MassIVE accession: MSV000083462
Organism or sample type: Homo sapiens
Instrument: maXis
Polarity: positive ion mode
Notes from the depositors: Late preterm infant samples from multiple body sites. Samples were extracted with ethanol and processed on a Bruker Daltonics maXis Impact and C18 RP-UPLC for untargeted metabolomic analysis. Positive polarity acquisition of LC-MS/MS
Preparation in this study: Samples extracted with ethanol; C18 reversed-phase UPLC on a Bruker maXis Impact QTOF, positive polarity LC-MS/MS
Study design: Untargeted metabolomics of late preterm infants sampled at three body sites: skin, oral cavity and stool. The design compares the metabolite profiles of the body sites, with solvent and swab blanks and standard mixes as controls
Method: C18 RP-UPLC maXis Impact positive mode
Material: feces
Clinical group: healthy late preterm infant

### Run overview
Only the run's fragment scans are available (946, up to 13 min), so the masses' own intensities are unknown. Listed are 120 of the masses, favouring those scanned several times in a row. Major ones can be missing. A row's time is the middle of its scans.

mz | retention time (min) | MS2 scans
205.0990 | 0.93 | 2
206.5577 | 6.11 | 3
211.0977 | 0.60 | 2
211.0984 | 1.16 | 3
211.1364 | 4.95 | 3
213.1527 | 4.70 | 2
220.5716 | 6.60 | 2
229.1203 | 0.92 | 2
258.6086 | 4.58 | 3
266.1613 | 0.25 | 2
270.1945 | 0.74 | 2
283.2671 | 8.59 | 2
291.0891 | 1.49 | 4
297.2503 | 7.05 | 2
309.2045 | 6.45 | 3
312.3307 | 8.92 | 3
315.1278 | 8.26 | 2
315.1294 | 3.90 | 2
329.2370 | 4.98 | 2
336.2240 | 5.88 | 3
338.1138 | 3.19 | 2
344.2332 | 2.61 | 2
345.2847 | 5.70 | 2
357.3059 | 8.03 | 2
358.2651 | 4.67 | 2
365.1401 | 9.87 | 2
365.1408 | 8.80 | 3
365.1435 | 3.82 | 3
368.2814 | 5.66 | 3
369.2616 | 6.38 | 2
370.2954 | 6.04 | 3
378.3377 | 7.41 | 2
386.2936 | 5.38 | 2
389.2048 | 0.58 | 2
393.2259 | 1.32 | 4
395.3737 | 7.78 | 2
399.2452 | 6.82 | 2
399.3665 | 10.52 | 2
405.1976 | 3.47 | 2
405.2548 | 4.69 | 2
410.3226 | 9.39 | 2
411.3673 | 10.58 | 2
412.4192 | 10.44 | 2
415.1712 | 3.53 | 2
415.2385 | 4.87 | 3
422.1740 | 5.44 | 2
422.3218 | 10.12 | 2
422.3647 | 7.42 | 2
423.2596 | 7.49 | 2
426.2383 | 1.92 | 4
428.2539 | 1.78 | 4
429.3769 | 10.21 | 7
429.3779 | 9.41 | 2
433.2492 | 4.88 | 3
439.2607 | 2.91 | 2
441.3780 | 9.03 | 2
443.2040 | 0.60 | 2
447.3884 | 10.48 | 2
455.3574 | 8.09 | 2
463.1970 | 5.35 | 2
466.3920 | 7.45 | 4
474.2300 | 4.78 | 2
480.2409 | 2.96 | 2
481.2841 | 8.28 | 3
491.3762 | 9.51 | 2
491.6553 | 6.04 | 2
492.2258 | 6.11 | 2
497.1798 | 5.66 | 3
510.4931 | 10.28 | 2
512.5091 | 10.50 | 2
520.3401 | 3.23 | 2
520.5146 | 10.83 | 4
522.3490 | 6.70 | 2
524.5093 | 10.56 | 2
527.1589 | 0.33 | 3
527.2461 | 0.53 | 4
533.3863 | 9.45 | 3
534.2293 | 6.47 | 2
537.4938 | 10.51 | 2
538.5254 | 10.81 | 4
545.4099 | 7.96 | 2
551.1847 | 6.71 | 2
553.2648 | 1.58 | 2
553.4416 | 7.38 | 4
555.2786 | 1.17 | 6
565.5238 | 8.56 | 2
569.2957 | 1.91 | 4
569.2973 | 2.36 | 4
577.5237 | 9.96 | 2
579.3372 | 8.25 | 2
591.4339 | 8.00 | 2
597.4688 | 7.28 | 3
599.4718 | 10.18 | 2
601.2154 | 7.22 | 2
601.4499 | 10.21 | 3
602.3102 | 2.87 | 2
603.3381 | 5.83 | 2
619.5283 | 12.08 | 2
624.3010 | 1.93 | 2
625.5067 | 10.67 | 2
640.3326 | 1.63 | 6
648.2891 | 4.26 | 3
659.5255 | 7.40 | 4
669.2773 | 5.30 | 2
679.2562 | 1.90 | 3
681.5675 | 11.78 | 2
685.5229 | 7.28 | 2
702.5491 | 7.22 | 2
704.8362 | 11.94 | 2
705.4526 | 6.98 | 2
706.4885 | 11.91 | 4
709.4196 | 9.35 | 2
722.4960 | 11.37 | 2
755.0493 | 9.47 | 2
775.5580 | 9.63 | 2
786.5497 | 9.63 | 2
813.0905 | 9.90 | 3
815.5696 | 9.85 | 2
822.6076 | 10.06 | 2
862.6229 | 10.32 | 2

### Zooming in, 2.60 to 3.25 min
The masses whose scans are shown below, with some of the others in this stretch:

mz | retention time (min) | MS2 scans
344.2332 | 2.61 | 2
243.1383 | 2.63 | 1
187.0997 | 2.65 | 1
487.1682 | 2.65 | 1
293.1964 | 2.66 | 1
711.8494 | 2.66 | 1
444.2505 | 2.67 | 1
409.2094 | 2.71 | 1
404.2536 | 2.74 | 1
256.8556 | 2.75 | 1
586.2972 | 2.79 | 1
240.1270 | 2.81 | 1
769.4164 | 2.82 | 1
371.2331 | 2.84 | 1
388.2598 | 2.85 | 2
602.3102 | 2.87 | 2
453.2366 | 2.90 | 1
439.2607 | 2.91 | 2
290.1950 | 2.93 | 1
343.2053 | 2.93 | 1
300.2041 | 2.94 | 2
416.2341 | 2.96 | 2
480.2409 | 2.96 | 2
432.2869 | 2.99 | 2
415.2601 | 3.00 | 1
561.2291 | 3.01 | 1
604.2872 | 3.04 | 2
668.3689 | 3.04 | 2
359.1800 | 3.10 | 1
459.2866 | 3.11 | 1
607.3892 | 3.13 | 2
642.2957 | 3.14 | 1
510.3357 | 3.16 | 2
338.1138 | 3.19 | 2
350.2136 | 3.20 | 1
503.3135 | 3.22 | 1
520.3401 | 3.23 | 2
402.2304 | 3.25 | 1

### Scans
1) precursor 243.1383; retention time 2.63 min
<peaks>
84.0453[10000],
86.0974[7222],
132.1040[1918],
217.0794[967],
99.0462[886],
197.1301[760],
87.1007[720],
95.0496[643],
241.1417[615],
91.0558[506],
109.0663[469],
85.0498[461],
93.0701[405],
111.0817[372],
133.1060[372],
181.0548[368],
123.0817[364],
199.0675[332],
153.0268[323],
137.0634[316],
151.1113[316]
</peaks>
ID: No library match. No formula scored well. Low-mass fragments fit 132.1040 C6H14NO2+, 86.0974 C5H12N+. Possible markers: 86.0974 (leucine or isoleucine immonium).

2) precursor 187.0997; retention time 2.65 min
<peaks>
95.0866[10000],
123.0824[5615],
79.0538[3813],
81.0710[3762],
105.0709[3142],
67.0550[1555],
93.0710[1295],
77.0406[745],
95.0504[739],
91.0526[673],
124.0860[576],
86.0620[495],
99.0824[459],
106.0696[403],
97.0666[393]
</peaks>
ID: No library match. No formula scored well. Losses from the precursor: CH2O2 + H2O to 123.0824. Low-mass fragments fit 123.0824 C8H11O+, 95.0866 C7H11+, 93.0710 C7H9+, 81.0710 C6H9+, 67.0550 C5H7+.

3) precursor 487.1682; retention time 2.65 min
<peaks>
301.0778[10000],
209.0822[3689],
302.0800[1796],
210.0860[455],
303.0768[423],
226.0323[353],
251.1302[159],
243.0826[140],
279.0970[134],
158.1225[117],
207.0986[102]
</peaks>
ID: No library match. Formula candidates: C19H27N4O11+ 0.14.

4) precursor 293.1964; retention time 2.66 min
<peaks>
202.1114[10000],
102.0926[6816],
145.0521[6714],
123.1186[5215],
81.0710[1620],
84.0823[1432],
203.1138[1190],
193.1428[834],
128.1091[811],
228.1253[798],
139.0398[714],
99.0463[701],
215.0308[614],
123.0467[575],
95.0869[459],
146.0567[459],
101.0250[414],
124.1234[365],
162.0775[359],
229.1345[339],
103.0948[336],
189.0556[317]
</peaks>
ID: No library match. No formula scored well. Low-mass fragments fit 128.1091 C7H14NO+, 123.1186 C9H15+, 84.0823 C5H10N+, 81.0710 C6H9+.

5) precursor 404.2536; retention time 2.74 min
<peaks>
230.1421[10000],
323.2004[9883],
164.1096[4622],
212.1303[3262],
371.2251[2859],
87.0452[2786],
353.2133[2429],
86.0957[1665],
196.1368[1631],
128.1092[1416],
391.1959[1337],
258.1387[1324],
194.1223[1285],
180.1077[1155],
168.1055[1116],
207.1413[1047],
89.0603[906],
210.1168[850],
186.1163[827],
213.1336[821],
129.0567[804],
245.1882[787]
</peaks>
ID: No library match. No formula scored well. Low-mass fragments fit 89.0603 C4H9O2+, 87.0452 C4H7O2+, 86.0957 C5H12N+. Possible markers: 86.0957 (leucine or isoleucine immonium).

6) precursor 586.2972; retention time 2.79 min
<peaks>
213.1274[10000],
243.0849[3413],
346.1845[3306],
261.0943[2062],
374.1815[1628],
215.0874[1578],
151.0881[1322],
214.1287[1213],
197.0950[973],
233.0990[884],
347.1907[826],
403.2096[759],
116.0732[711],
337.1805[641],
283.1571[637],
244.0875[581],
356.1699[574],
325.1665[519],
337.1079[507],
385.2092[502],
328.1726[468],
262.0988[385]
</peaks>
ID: Ion formula probably C26H44N5O8S+. A better scan would help confirm this. (p = 0.69).
Annotated peaks:
- 151.0881 C8H11N2O+
- 213.1274 C15H17O+
- 356.1699 C17H26NO7+

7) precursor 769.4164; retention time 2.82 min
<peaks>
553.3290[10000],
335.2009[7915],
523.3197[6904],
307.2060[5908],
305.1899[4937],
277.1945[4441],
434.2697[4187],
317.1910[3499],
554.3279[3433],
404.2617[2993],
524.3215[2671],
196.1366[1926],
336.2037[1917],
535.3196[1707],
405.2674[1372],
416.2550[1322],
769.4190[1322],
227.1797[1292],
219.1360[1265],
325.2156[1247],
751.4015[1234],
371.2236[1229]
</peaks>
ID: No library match. No formula scored well. Losses from the precursor: H2O to 751.4015.

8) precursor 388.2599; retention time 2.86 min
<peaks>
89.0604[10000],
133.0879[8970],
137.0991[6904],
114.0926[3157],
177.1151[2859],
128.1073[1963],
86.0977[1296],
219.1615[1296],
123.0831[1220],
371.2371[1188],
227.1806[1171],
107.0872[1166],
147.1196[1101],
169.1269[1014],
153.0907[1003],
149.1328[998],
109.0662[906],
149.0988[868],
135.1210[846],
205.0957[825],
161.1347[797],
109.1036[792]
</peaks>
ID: Ion formula probably C16H38NO9+. (p = 0.70).
Annotated peaks:
- 89.0604 C4H9O2+
- 107.0872 C8H11+
- 109.0662 C7H9O+
- 133.0879 C6H13O3+
- 149.1328 C11H17+
- 153.0907 C9H13O2+
- 161.1347 C12H17+

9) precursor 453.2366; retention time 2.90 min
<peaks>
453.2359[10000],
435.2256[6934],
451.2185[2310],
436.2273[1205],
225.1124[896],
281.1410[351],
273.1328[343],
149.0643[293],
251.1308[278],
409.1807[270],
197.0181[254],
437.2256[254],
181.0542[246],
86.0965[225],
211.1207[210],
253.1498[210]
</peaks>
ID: Ion formula probably C19H34N4NaO7+. This ion alone may not settle the call. (p = 0.68).
Annotated peaks:
- 435.2256 C19H32N4NaO6+
- 453.2359 C19H34N4NaO7+ precursor

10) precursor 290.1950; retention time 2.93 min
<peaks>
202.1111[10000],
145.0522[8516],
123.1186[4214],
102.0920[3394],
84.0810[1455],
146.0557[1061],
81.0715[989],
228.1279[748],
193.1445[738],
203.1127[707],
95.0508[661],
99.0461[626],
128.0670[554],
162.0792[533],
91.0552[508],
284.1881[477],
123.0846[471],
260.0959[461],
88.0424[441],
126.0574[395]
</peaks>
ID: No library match. No formula scored well. Low-mass fragments fit 123.1186 C9H15+, 99.0461 C5H7O2+, 84.0810 C5H10N+, 81.0715 C6H9+.

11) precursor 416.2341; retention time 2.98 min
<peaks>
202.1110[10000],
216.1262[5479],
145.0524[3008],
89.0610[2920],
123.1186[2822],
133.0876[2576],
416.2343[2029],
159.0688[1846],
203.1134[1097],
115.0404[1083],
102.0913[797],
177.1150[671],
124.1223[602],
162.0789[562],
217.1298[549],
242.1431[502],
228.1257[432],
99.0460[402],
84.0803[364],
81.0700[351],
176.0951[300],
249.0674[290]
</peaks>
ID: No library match. No formula scored well. Low-mass fragments fit 123.1186 C9H15+, 89.0610 C4H9O2+. Possible markers: 89.0610 (polyethylene glycol unit).

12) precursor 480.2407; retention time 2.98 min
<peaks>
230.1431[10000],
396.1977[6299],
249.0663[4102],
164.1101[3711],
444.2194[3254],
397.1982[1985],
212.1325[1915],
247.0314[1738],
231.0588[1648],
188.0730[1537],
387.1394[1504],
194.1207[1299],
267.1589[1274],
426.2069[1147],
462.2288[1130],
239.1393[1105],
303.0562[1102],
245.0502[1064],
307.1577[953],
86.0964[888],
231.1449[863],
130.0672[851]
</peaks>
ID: C23H34N3O8+; most likely C23H33N3O8 as [M+H]+. No structure assigned. A better scan would help confirm this. (p = 0.86).
Annotated peaks:
- 86.0964 C5H12N+
- 130.0672 C9H8N+
- 188.0730 C11H10NO2+
- 239.1393 C12H19N2O3+
- 249.0663 C15H9N2O2+
- 267.1589 C15H23O4+
- 396.1977 C20H30NO7+
- 426.2069 C23H28N3O5+
- 462.2288 C23H32N3O7+
Ranked candidates for C23H33N3O8 [M+H]+:
- CC(C)CC(NCC(=O)C(O)C(O)C(O)CO)C(=O)NC(Cc1c[nH]c2ccccc12)C(=O)O (in silico): 0.12
- CCC(C)C(NCC(=O)C(O)C(O)C(O)CO)C(=O)NC(Cc1c[nH]c2ccccc12)C(=O)O (in silico): 0.04
- other: 0.84

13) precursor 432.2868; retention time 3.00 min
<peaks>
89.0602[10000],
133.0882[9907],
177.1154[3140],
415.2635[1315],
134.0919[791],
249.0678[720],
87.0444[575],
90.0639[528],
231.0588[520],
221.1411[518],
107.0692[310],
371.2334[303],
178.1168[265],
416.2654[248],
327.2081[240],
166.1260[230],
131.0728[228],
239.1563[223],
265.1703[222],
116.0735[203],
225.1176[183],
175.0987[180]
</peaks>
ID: Ion formula probably C24H38N3O4+. A better scan would help confirm this. (p = 0.76).
Annotated peaks:
- 87.0444 C4H7O2+
- 415.2635 C24H35N2O4+

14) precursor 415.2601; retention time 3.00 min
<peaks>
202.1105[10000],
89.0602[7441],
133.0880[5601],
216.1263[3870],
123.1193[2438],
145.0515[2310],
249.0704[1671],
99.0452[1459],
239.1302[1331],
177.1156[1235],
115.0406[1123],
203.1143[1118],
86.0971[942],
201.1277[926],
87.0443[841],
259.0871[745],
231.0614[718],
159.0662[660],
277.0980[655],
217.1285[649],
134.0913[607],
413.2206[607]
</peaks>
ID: Ion formula C18H39O10+; adduct and structure open. Much of the strong signal is not assigned to this ion.

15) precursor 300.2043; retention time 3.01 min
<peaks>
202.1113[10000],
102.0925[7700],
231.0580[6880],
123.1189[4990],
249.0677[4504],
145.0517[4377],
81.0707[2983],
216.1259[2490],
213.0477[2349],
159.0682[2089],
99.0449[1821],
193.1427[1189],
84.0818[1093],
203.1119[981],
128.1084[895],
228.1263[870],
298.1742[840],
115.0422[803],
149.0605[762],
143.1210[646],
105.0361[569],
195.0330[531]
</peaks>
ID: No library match. No formula scored well. Low-mass fragments fit 123.1189 C9H15+, 84.0818 C5H10N+, 81.0707 C6H9+.

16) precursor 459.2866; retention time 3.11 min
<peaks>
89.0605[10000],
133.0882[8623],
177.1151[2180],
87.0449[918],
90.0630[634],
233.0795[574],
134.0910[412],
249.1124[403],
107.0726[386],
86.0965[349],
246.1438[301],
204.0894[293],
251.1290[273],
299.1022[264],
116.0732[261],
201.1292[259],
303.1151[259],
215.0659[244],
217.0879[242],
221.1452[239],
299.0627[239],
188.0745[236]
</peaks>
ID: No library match. No formula scored well. Low-mass fragments fit 89.0605 C4H9O2+, 87.0449 C4H7O2+. Possible markers: 89.0605 (polyethylene glycol unit).

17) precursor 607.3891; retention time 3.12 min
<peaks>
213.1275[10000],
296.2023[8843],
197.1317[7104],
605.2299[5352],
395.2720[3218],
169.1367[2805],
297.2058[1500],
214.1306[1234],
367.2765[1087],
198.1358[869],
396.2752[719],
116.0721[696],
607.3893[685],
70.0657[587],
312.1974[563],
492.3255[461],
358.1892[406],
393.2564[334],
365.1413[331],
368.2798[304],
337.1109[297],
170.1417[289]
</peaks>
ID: [M+H]+ of C30H50N6O7; a weak lead is CC(C)C(NC(=O)C1CCCN1)C(=O)NC(C(=O)NC(C(=O)N1CCCC1C(=O)N1CCCC1C(=O)O)C(C)C)C(C)C or something close to it. (p = 0.63). Likely class: Polypeptides.
Annotated peaks:
- 70.0657 C4H8N+
- 116.0721 C5H10NO2+
- 197.1317 C15H17+
- 213.1275 C15H17O+
- 296.2023 C20H26NO+
- 312.1974 C20H26NO2+
- 367.2765 C24H35N2O+
- 607.3893 C30H51N6O7+ precursor

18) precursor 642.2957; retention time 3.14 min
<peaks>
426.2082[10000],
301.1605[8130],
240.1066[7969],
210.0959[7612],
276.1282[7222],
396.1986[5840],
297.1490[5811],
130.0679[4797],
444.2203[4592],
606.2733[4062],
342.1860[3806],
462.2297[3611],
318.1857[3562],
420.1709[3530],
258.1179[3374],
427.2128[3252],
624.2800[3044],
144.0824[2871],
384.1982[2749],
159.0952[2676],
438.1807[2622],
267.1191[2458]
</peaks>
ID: C29H44N3O13+; most likely C29H43N3O13 as [M+H]+. No structure assigned. (p = 0.73).
Annotated peaks:
- 144.0824 C10H10N+
- 210.0959 C7H16NO6+
- 240.1066 C8H18NO7+
- 258.1179 C8H20NO8+
- 297.1490 C19H21O3+
- 318.1857 C22H24NO+
- 438.1807 C21H28NO9+
- 606.2733 C29H40N3O11+
- 624.2800 C29H42N3O12+

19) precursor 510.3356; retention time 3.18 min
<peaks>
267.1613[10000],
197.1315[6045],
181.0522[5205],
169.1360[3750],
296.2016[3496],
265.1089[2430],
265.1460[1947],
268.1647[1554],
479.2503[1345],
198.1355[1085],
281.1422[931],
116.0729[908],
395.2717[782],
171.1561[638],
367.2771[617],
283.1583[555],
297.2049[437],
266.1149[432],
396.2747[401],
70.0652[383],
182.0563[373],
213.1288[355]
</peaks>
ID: C25H44N5O6+; most likely C25H43N5O6 as [M+H]+. No structure assigned. A better scan would help confirm this. (p = 0.74).
Annotated peaks:
- 197.1315 C15H17+
- 281.1422 C15H21O5+
Ranked candidates for C25H43N5O6 [M+H]+:
- CC(C)C(NC(=O)C1CCCN1)C(=O)NC(C(=O)NC(C(=O)N1CCCC1C(=O)O)C(C)C)C(C)C (in silico): 0.11
- CC(C)C(N)C(=O)NC(C(=O)N1CCCC1C(=O)NC(C(=O)N1CCCC1C(=O)O)C(C)C)C(C)C: 0.06
- CC(C)C(N)C(=O)NC(C(=O)NC(C(=O)N1CCCC1C(=O)N1CCCC1C(=O)O)C(C)C)C(C)C: 0.05
- other: 0.78

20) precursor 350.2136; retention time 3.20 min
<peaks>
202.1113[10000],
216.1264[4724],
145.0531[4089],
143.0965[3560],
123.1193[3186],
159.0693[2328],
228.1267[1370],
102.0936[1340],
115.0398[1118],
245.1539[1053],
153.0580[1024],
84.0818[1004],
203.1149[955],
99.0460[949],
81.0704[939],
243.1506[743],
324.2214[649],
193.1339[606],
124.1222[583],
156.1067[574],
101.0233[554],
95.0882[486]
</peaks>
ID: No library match. No formula scored well. Low-mass fragments fit 99.0460 C5H7O2+, 84.0818 C5H10N+.

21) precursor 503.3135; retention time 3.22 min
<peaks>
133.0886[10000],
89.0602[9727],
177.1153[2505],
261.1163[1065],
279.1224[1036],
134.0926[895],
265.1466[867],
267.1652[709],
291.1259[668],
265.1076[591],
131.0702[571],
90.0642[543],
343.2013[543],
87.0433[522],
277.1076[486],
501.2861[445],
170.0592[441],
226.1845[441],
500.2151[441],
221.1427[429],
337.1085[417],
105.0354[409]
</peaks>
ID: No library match. No formula scored well. Low-mass fragments fit 89.0602 C4H9O2+, 87.0433 C4H7O2+. Possible markers: 89.0602 (polyethylene glycol unit).

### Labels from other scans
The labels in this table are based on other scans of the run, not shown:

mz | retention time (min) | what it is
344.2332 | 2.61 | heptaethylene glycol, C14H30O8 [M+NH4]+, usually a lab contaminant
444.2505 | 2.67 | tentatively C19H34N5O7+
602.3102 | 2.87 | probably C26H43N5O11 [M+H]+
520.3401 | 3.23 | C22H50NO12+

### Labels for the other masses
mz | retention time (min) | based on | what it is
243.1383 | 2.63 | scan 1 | unassigned
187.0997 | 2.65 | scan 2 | unassigned
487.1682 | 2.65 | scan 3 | unassigned
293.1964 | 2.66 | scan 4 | unassigned
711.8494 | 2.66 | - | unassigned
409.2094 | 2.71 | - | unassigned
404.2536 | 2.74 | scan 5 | unassigned
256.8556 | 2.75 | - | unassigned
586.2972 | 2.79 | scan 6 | tentatively C26H44N5O8S+
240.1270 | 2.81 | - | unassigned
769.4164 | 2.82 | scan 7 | unassigned
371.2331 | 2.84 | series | probably an ethoxylated polymer, in a series 44.026 Da apart in neutral mass
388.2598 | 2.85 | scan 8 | tentatively C16H38NO9+
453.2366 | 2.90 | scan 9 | tentatively C19H34N4NaO7+
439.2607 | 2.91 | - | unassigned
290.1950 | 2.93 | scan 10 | unassigned
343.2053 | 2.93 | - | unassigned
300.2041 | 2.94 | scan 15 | unassigned
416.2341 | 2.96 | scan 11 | unassigned
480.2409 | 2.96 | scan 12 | probably C23H33N3O8 [M+H]+
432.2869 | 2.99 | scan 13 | tentatively C24H38N3O4+
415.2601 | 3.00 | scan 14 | probably C18H39O10+ (the spectrum may be mixed), in a PEG-type series, so probably a contaminant
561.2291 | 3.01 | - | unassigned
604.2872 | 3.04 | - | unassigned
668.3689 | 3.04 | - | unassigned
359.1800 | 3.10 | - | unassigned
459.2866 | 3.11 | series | probably an ethoxylated polymer, in a series 44.026 Da apart in neutral mass
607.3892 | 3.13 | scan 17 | tentatively CC(C)C(NC(=O)C1CCCN1)C(=O)NC(C(=O)NC(C(=O)N1CCCC1C(=O)N1CCCC1C(=O)O)C(C)C)C(C)C or an isomer, C30H50N6O7 [M+H]+
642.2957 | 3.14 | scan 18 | probably C29H43N3O13 [M+H]+
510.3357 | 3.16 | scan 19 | probably C25H43N5O6 [M+H]+
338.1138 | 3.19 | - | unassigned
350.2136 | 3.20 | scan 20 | unassigned
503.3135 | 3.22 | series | probably an ethoxylated polymer, in a series 44.026 Da apart in neutral mass
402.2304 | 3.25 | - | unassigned